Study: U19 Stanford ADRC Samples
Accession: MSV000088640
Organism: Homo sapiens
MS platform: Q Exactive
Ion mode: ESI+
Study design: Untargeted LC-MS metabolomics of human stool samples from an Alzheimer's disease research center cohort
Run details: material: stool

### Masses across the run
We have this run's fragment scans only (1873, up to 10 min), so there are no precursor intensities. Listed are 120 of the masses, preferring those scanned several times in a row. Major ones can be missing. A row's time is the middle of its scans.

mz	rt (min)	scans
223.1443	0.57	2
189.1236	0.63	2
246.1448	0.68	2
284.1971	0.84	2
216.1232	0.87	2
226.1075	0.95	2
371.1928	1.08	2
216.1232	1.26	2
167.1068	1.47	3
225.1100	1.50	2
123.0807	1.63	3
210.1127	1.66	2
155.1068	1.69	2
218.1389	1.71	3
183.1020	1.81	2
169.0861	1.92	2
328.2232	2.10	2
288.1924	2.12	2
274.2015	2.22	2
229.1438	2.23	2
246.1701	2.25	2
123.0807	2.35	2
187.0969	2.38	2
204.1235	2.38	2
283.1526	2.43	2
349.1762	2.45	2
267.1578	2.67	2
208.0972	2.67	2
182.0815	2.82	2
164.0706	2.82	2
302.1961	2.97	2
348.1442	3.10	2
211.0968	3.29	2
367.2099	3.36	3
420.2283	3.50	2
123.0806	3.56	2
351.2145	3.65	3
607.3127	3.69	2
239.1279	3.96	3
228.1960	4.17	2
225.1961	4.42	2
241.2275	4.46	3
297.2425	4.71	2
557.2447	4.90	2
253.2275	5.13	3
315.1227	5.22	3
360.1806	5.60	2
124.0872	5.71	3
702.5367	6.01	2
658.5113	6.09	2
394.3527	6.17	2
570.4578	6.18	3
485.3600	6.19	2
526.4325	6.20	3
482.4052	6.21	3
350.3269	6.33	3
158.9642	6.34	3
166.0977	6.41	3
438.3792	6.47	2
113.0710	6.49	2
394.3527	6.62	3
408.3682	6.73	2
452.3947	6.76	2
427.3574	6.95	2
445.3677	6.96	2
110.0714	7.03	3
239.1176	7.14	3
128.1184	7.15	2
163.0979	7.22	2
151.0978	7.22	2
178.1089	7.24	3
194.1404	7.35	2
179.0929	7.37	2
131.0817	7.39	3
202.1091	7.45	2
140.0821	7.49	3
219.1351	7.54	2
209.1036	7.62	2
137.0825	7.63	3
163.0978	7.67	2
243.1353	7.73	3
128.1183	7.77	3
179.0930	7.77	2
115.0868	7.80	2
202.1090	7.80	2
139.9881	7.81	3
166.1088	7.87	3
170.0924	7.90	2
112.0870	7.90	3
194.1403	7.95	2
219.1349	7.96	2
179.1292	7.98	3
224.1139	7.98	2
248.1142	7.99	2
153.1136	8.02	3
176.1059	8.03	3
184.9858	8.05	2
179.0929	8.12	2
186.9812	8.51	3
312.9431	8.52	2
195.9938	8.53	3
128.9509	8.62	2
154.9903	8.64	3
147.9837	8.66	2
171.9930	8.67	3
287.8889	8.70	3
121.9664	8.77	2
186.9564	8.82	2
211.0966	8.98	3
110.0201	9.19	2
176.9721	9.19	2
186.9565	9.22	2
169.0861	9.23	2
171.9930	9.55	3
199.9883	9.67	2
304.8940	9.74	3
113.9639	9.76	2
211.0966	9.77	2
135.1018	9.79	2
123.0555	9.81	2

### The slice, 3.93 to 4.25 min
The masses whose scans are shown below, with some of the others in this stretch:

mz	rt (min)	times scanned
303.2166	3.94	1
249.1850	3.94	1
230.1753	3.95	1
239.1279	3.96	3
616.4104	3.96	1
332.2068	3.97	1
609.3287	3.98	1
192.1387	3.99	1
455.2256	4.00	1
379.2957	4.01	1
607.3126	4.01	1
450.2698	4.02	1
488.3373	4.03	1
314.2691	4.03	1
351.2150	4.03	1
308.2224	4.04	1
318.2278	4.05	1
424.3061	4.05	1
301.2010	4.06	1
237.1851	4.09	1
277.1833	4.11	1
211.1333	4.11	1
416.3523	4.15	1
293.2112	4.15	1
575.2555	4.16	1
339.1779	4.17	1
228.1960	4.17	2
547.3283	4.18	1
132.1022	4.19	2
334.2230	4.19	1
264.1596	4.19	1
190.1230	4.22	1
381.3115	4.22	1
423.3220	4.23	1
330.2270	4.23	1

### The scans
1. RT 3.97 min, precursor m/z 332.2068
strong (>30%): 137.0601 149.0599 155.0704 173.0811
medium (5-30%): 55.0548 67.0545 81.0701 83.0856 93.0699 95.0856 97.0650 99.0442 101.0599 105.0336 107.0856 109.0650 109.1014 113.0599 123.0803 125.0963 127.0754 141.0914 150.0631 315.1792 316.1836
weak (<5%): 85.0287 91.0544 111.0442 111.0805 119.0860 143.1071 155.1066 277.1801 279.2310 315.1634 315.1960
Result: C16H30NO6+; most likely C16H26O6 as [M+NH4]+. No structure assigned.
Fragment ions: 315.1792 C16H27O6+; 173.0811 C8H13O4+; 155.1066 C9H15O2+; 155.0704 C8H11O3+; 149.0599 C9H9O2+; 143.1071 C8H15O2+; 141.0914 C8H13O2+; 137.0601 C8H9O2+; 127.0754 C7H11O2+; 125.0963 C8H13O+; 123.0803 C8H11O+; 119.0860 C9H11+; 113.0599 C6H9O2+; 111.0805 C7H11O+; 109.1014 C8H13+; 109.0650 C7H9O+; 107.0856 C8H11+; 105.0336 C7H5O+; 101.0599 C5H9O2+; 99.0442 C5H7O2+; 97.0650 C6H9O+; 95.0856 C7H11+; 93.0699 C7H9+; 91.0544 C7H7+; 85.0287 C4H5O2+; 83.0856 C6H11+; 81.0701 C6H9+; 67.0545 C5H7+; 55.0548 C4H7+

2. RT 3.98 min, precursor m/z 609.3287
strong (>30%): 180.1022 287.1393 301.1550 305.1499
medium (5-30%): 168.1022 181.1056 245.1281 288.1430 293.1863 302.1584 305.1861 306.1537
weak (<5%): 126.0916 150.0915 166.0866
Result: Ion formula C33H45N4O7+; adduct and structure open. Class: Tetrapyrroles and derivatives.
Fragment ions: 305.1861 C17H25N2O3+; 305.1499 C16H21N2O4+; 301.1550 C17H21N2O3+; 293.1863 C16H25N2O3+; 287.1393 C16H19N2O3+; 245.1281 C14H17N2O2+; 180.1022 C10H14NO2+; 168.1022 C9H14NO2+; 150.0915 C9H12NO+; 126.0916 C7H12NO+

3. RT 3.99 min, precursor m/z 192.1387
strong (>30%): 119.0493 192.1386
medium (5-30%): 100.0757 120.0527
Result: Level 2: DEET | C12H17NO | [M+H]+ | c1(C)cccc(C(=O)N(CC)CC)c1. Compound class: Benzene and substituted derivatives.
Fragment ions: 192.1386 C12H18NO+ (precursor); 119.0493 C8H7O+ (*C(=O)c1cccc(C)c1); 100.0757 C5H10NO+ (*C(=O)N(CC)CC)

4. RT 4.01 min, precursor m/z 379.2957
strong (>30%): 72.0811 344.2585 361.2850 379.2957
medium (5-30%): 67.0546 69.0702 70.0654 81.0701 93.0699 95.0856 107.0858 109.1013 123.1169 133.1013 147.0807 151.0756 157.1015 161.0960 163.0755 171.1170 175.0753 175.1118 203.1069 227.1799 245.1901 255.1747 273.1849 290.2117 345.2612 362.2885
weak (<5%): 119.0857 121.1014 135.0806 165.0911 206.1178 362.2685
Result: C22H39N2O3+; most likely C22H38N2O3 as [M+H]+. No structure assigned.
Fragment ions: 379.2957 C22H39N2O3+ (precursor); 362.2685 C22H36NO3+; 361.2850 C22H37N2O2+; 344.2585 C22H34NO2+; 290.2117 C18H28NO2+; 245.1901 C17H25O+; 206.1178 C12H16NO2+; 203.1069 C13H15O2+; 175.1118 C12H15O+; 175.0753 C11H11O2+; 171.1170 C13H15+; 165.0911 C10H13O2+; 163.0755 C10H11O2+; 161.0960 C11H13O+; 157.1015 C12H13+; 151.0756 C9H11O2+; 147.0807 C10H11O+; 135.0806 C9H11O+; 133.1013 C10H13+; 123.1169 C9H15+; 121.1014 C9H13+; 119.0857 C9H11+; 109.1013 C8H13+; 107.0858 C8H11+; 95.0856 C7H11+; 93.0699 C7H9+; 81.0701 C6H9+; 72.0811 C4H10N+; 70.0654 C4H8N+; 69.0702 C5H9+; 67.0546 C5H7+

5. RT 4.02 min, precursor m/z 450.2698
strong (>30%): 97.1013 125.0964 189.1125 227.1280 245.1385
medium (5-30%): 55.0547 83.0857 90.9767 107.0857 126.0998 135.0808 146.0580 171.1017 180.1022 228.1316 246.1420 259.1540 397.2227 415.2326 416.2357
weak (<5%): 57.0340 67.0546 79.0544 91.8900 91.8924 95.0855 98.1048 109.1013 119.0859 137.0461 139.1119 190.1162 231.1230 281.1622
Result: Best ion formula, uncertain: C21H40NO9+.
Fragment ions: 415.2326 C21H35O8+; 397.2227 C21H33O7+; 259.1540 C13H23O5+; 245.1385 C12H21O5+; 231.1230 C11H19O5+; 227.1280 C12H19O4+; 189.1125 C9H17O4+; 180.1022 C10H14NO2+; 171.1017 C9H15O3+; 135.0808 C9H11O+; 125.0964 C8H13O+; 107.0857 C8H11+; 97.1013 C7H13+; 95.0855 C7H11+; 83.0857 C6H11+; 67.0546 C5H7+; 55.0547 C4H7+

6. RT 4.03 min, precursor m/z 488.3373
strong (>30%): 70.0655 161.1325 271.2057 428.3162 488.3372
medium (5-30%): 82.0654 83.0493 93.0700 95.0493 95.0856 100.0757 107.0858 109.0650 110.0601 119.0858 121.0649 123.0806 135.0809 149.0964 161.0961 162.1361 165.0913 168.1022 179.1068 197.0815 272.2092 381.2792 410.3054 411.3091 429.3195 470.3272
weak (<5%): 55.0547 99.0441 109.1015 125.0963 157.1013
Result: Ion formula C29H46NO5+; adduct and structure open. Class: Steroids and steroid derivatives.
Fragment ions: 488.3372 C29H46NO5+ (precursor); 470.3272 C29H44NO4+; 428.3162 C27H42NO3+; 410.3054 C27H40NO2+; 381.2792 C26H37O2+; 271.2057 C19H27O+; 197.0815 C10H13O4+; 179.1068 C11H15O2+; 168.1022 C9H14NO2+; 165.0913 C10H13O2+; 161.1325 C12H17+; 161.0961 C11H13O+; 157.1013 C12H13+; 149.0964 C10H13O+; 135.0809 C9H11O+; 125.0963 C8H13O+; 123.0806 C8H11O+; 121.0649 C8H9O+; 119.0858 C9H11+; 110.0601 C6H8NO+; 109.1015 C8H13+; 109.0650 C7H9O+; 107.0858 C8H11+; 100.0757 C5H10NO+; 99.0441 C5H7O2+; 95.0856 C7H11+; 95.0493 C6H7O+; 93.0700 C7H9+; 83.0493 C5H7O+; 82.0654 C5H8N+; 70.0655 C4H8N+; 55.0547 C4H7+

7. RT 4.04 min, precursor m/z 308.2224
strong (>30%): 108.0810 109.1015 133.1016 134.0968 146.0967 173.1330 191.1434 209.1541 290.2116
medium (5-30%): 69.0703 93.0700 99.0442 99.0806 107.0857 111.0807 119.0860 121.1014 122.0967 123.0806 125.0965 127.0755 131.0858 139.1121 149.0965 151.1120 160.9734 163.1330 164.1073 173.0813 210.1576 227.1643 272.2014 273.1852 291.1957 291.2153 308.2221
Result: Ion formula C18H30NO3+; adduct and structure open.
Fragment ions: 308.2221 C18H30NO3+ (precursor); 291.1957 C18H27O3+; 290.2116 C18H28NO2+; 273.1852 C18H25O2+; 272.2014 C18H26NO+; 227.1643 C13H23O3+; 209.1541 C13H21O2+; 191.1434 C13H19O+; 173.1330 C13H17+; 164.1073 C10H14NO+; 163.1330 C8H19O3+; 151.1120 C10H15O+; 149.0965 C10H13O+; 146.0967 C10H12N+; 139.1121 C9H15O+; 134.0968 C9H12N+; 133.1016 C10H13+; 131.0858 C10H11+; 127.0755 C7H11O2+; 125.0965 C8H13O+; 123.0806 C8H11O+; 122.0967 C8H12N+; 121.1014 C9H13+; 119.0860 C9H11+; 111.0807 C7H11O+; 109.1015 C8H13+; 108.0810 C7H10N+; 107.0857 C8H11+; 99.0806 C6H11O+; 99.0442 C5H7O2+; 93.0700 C7H9+; 69.0703 C5H9+

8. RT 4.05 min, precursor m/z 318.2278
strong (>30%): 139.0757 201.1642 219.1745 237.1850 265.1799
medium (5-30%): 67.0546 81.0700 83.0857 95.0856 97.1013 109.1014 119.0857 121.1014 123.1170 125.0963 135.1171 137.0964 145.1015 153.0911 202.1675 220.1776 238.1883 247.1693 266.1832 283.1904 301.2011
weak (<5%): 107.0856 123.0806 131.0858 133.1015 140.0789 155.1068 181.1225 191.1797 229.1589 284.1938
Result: C16H32NO5+; most likely C16H28O5 as [M+NH4]+. No structure assigned.
Fragment ions: 301.2011 C16H29O5+; 283.1904 C16H27O4+; 265.1799 C16H25O3+; 247.1693 C16H23O2+; 237.1850 C15H25O2+; 219.1745 C15H23O+; 201.1642 C15H21+; 153.0911 C9H13O2+; 145.1015 C11H13+; 139.0757 C8H11O2+; 137.0964 C9H13O+; 135.1171 C10H15+; 133.1015 C10H13+; 125.0963 C8H13O+; 123.1170 C9H15+; 121.1014 C9H13+; 119.0857 C9H11+; 109.1014 C8H13+; 107.0856 C8H11+; 97.1013 C7H13+; 95.0856 C7H11+; 83.0857 C6H11+; 81.0700 C6H9+; 67.0546 C5H7+

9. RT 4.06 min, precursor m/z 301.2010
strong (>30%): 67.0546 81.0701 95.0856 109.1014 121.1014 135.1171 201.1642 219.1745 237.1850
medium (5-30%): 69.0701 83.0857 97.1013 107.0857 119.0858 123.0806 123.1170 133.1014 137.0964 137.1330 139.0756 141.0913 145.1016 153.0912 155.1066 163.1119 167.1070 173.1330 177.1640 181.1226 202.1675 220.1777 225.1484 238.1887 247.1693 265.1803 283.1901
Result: Appears at about the same time as scan 8, and together they fit one molecule, C16H28O5, as [M+NH4]+ there and [M+H]+ here. That would make the ion C16H29O5+.
Fragment ions: 283.1901 C16H27O4+; 265.1803 C16H25O3+; 247.1693 C16H23O2+; 237.1850 C15H25O2+; 219.1745 C15H23O+; 201.1642 C15H21+; 181.1226 C11H17O2+; 173.1330 C13H17+; 163.1119 C11H15O+; 155.1066 C9H15O2+; 145.1016 C11H13+; 141.0913 C8H13O2+; 137.1330 C10H17+; 137.0964 C9H13O+; 135.1171 C10H15+; 133.1014 C10H13+; 123.1170 C9H15+; 123.0806 C8H11O+; 121.1014 C9H13+; 119.0858 C9H11+; 109.1014 C8H13+; 107.0857 C8H11+; 97.1013 C7H13+; 95.0856 C7H11+; 83.0857 C6H11+; 81.0701 C6H9+; 69.0701 C5H9+; 67.0546 C5H7+

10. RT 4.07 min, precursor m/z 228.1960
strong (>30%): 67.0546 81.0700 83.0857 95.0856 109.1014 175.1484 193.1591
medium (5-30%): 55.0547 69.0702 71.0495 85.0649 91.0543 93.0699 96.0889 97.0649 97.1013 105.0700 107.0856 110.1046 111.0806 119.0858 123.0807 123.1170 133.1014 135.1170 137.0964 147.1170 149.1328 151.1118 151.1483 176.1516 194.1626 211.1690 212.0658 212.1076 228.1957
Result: Ion formula C13H26NO2+; adduct and structure open. Class: Fatty Acyls.
Fragment ions: 228.1957 C13H26NO2+ (precursor); 211.1690 C13H23O2+; 193.1591 C13H21O+; 175.1484 C13H19+; 151.1483 C11H19+; 151.1118 C10H15O+; 149.1328 C11H17+; 147.1170 C11H15+; 135.1170 C10H15+; 133.1014 C10H13+; 123.1170 C9H15+; 123.0807 C8H11O+; 119.0858 C9H11+; 111.0806 C7H11O+; 109.1014 C8H13+; 107.0856 C8H11+; 105.0700 C8H9+; 97.1013 C7H13+; 97.0649 C6H9O+; 95.0856 C7H11+; 93.0699 C7H9+; 91.0543 C7H7+; 85.0649 C5H9O+; 83.0857 C6H11+; 81.0700 C6H9+; 71.0495 C4H7O+; 69.0702 C5H9+; 67.0546 C5H7+; 55.0547 C4H7+

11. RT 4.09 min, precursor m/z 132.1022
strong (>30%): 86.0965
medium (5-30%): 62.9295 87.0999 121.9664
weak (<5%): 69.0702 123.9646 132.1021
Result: C6H14NO2+; most likely C6H13NO2 as [M+H]+. No structure assigned. Class: Carboxylic acids and derivatives.
Fragment ions: 132.1021 C6H14NO2+ (precursor); 86.0965 C5H12N+
Possible structures for C6H13NO2 [M+H]+ (probability): 17% Leucine, CC(C)CC(N)C(=O)O; 13% Isoleucine, CCC(C)C(N)C(=O)O; 70% not listed

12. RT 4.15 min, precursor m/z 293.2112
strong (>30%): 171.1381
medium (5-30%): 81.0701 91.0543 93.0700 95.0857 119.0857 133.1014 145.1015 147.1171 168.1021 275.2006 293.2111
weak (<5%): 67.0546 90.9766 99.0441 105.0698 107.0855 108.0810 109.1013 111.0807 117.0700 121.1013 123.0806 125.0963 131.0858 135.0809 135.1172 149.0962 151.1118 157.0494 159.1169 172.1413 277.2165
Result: Ion formula C18H29O3+; adduct and structure open.
Fragment ions: 293.2111 C18H29O3+ (precursor); 275.2006 C18H27O2+; 171.1381 C10H19O2+; 151.1118 C10H15O+; 149.0962 C10H13O+; 147.1171 C11H15+; 145.1015 C11H13+; 135.0809 C9H11O+; 133.1014 C10H13+; 123.0806 C8H11O+; 121.1013 C9H13+; 119.0857 C9H11+; 109.1013 C8H13+; 95.0857 C7H11+; 93.0700 C7H9+; 91.0543 C7H7+; 81.0701 C6H9+

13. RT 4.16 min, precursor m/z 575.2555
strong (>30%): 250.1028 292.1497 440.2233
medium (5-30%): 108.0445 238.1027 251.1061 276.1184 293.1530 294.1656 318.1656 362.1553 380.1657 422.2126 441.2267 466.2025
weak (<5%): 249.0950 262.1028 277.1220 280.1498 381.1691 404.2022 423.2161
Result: [M+H]+ of C33H35FN2O6. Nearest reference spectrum para-Hydroxyatorvastatin, CC(C)c1c(C(=O)Nc2ccc(O)cc2)c(-c2ccccc2)c(-c2ccc(F)cc2)n1CCC(O)CC(O)CC(=O)O; the fit is partial, so an isomer is as likely. The isomer ortho-Hydroxyatorvastatin (CC(C)c1c(C(=O)Nc2ccccc2O)c(-c2ccccc2)c(-c2ccc(F)cc2)n1CCC(O)CC(O)CC(=O)O) fits about as well.
Fragment ions: 318.1656 C22H21FN+; 294.1656 C20H21FN+; 292.1497 C20H19FN+; 280.1498 C19H19FN+; 276.1184 C19H15FN+; 262.1028 C18H13FN+; 250.1028 C17H13FN+; 238.1027 C16H13FN+; 108.0445 C6H6NO+

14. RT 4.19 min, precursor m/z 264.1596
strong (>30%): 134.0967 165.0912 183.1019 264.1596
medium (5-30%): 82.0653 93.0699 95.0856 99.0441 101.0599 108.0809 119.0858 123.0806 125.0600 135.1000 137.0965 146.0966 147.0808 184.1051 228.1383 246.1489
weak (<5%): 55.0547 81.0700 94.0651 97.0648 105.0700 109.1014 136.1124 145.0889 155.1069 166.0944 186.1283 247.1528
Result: Ion formula C15H22NO3+; adduct and structure open.
Fragment ions: 264.1596 C15H22NO3+ (precursor); 246.1489 C15H20NO2+; 228.1383 C15H18NO+; 186.1283 C13H16N+; 183.1019 C10H15O3+; 165.0912 C10H13O2+; 155.1069 C9H15O2+; 147.0808 C10H11O+; 146.0966 C10H12N+; 137.0965 C9H13O+; 136.1124 C9H14N+; 134.0967 C9H12N+; 125.0600 C7H9O2+; 123.0806 C8H11O+; 119.0858 C9H11+; 109.1014 C8H13+; 108.0809 C7H10N+; 101.0599 C5H9O2+; 99.0441 C5H7O2+; 97.0648 C6H9O+; 95.0856 C7H11+; 93.0699 C7H9+; 82.0653 C5H8N+; 55.0547 C4H7+

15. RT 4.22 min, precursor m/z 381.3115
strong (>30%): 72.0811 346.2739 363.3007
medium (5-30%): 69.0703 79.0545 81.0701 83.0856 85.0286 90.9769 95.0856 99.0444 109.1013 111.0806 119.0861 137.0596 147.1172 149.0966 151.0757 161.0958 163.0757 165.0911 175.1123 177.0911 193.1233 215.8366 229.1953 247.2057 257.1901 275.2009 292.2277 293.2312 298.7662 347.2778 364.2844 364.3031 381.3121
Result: C22H41N2O3+; most likely C22H40N2O3 as [M+H]+. No structure assigned.
Fragment ions: 381.3121 C22H41N2O3+ (precursor); 364.2844 C22H38NO3+; 363.3007 C22H39N2O2+; 346.2739 C22H36NO2+; 292.2277 C18H30NO2+; 247.2057 C17H27O+; 193.1233 C12H17O2+; 177.0911 C11H13O2+; 175.1123 C12H15O+; 165.0911 C10H13O2+; 163.0757 C10H11O2+; 161.0958 C11H13O+; 151.0757 C9H11O2+; 149.0966 C10H13O+; 147.1172 C11H15+; 137.0596 C8H9O2+; 119.0861 C9H11+; 111.0806 C7H11O+; 109.1013 C8H13+; 99.0444 C5H7O2+; 95.0856 C7H11+; 85.0286 C4H5O2+; 83.0856 C6H11+; 81.0701 C6H9+; 79.0545 C6H7+; 72.0811 C4H10N+; 69.0703 C5H9+

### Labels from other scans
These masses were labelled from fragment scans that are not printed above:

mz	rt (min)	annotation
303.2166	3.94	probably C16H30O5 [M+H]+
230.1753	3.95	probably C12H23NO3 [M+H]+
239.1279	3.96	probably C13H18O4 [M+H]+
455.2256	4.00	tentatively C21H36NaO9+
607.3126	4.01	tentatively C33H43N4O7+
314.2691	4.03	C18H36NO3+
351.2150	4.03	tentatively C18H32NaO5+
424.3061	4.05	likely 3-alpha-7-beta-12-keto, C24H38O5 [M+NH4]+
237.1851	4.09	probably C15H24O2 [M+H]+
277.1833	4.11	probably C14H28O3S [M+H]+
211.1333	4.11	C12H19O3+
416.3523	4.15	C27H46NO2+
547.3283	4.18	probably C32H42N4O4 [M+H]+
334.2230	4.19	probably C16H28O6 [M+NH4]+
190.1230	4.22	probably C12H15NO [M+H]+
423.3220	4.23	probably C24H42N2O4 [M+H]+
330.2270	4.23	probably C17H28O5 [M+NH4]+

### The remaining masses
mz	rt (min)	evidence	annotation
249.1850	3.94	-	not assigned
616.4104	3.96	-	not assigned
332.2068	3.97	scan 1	probably C16H26O6 [M+NH4]+
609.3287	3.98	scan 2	C33H45N4O7+
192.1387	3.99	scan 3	putatively DEET, C12H17NO [M+H]+
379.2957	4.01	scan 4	probably C22H38N2O3 [M+H]+
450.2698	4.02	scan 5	tentatively C21H40NO9+
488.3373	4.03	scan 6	C29H46NO5+
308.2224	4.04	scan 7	C18H30NO3+
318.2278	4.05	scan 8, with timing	probably [M+NH4]+ of the molecule that gives 301.2010 (C16H28O5)
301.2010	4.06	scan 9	probably C16H28O5 [M+H]+
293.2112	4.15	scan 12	C18H29O3+
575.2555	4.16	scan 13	tentatively para-Hydroxyatorvastatin or an isomer, C33H35FN2O6 [M+H]+
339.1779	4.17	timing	probably [M+Na]+ of the molecule that gives 334.2230 (C16H28O6)
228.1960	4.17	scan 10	C13H26NO2+
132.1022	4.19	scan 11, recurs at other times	probably C6H13NO2 [M+H]+ (perhaps background, or a peak's tail)
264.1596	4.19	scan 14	C15H22NO3+
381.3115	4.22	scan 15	probably C22H40N2O3 [M+H]+

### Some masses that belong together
- At 4.06 min, 2 masses probably come from one molecule, C16H28O5: 301.2010 [M+H]+ and 318.2278 [M+NH4]+.
- At 4.19 min, 2 masses probably come from one molecule, C16H28O6: 334.2230 [M+NH4]+ and 339.1779 [M+Na]+.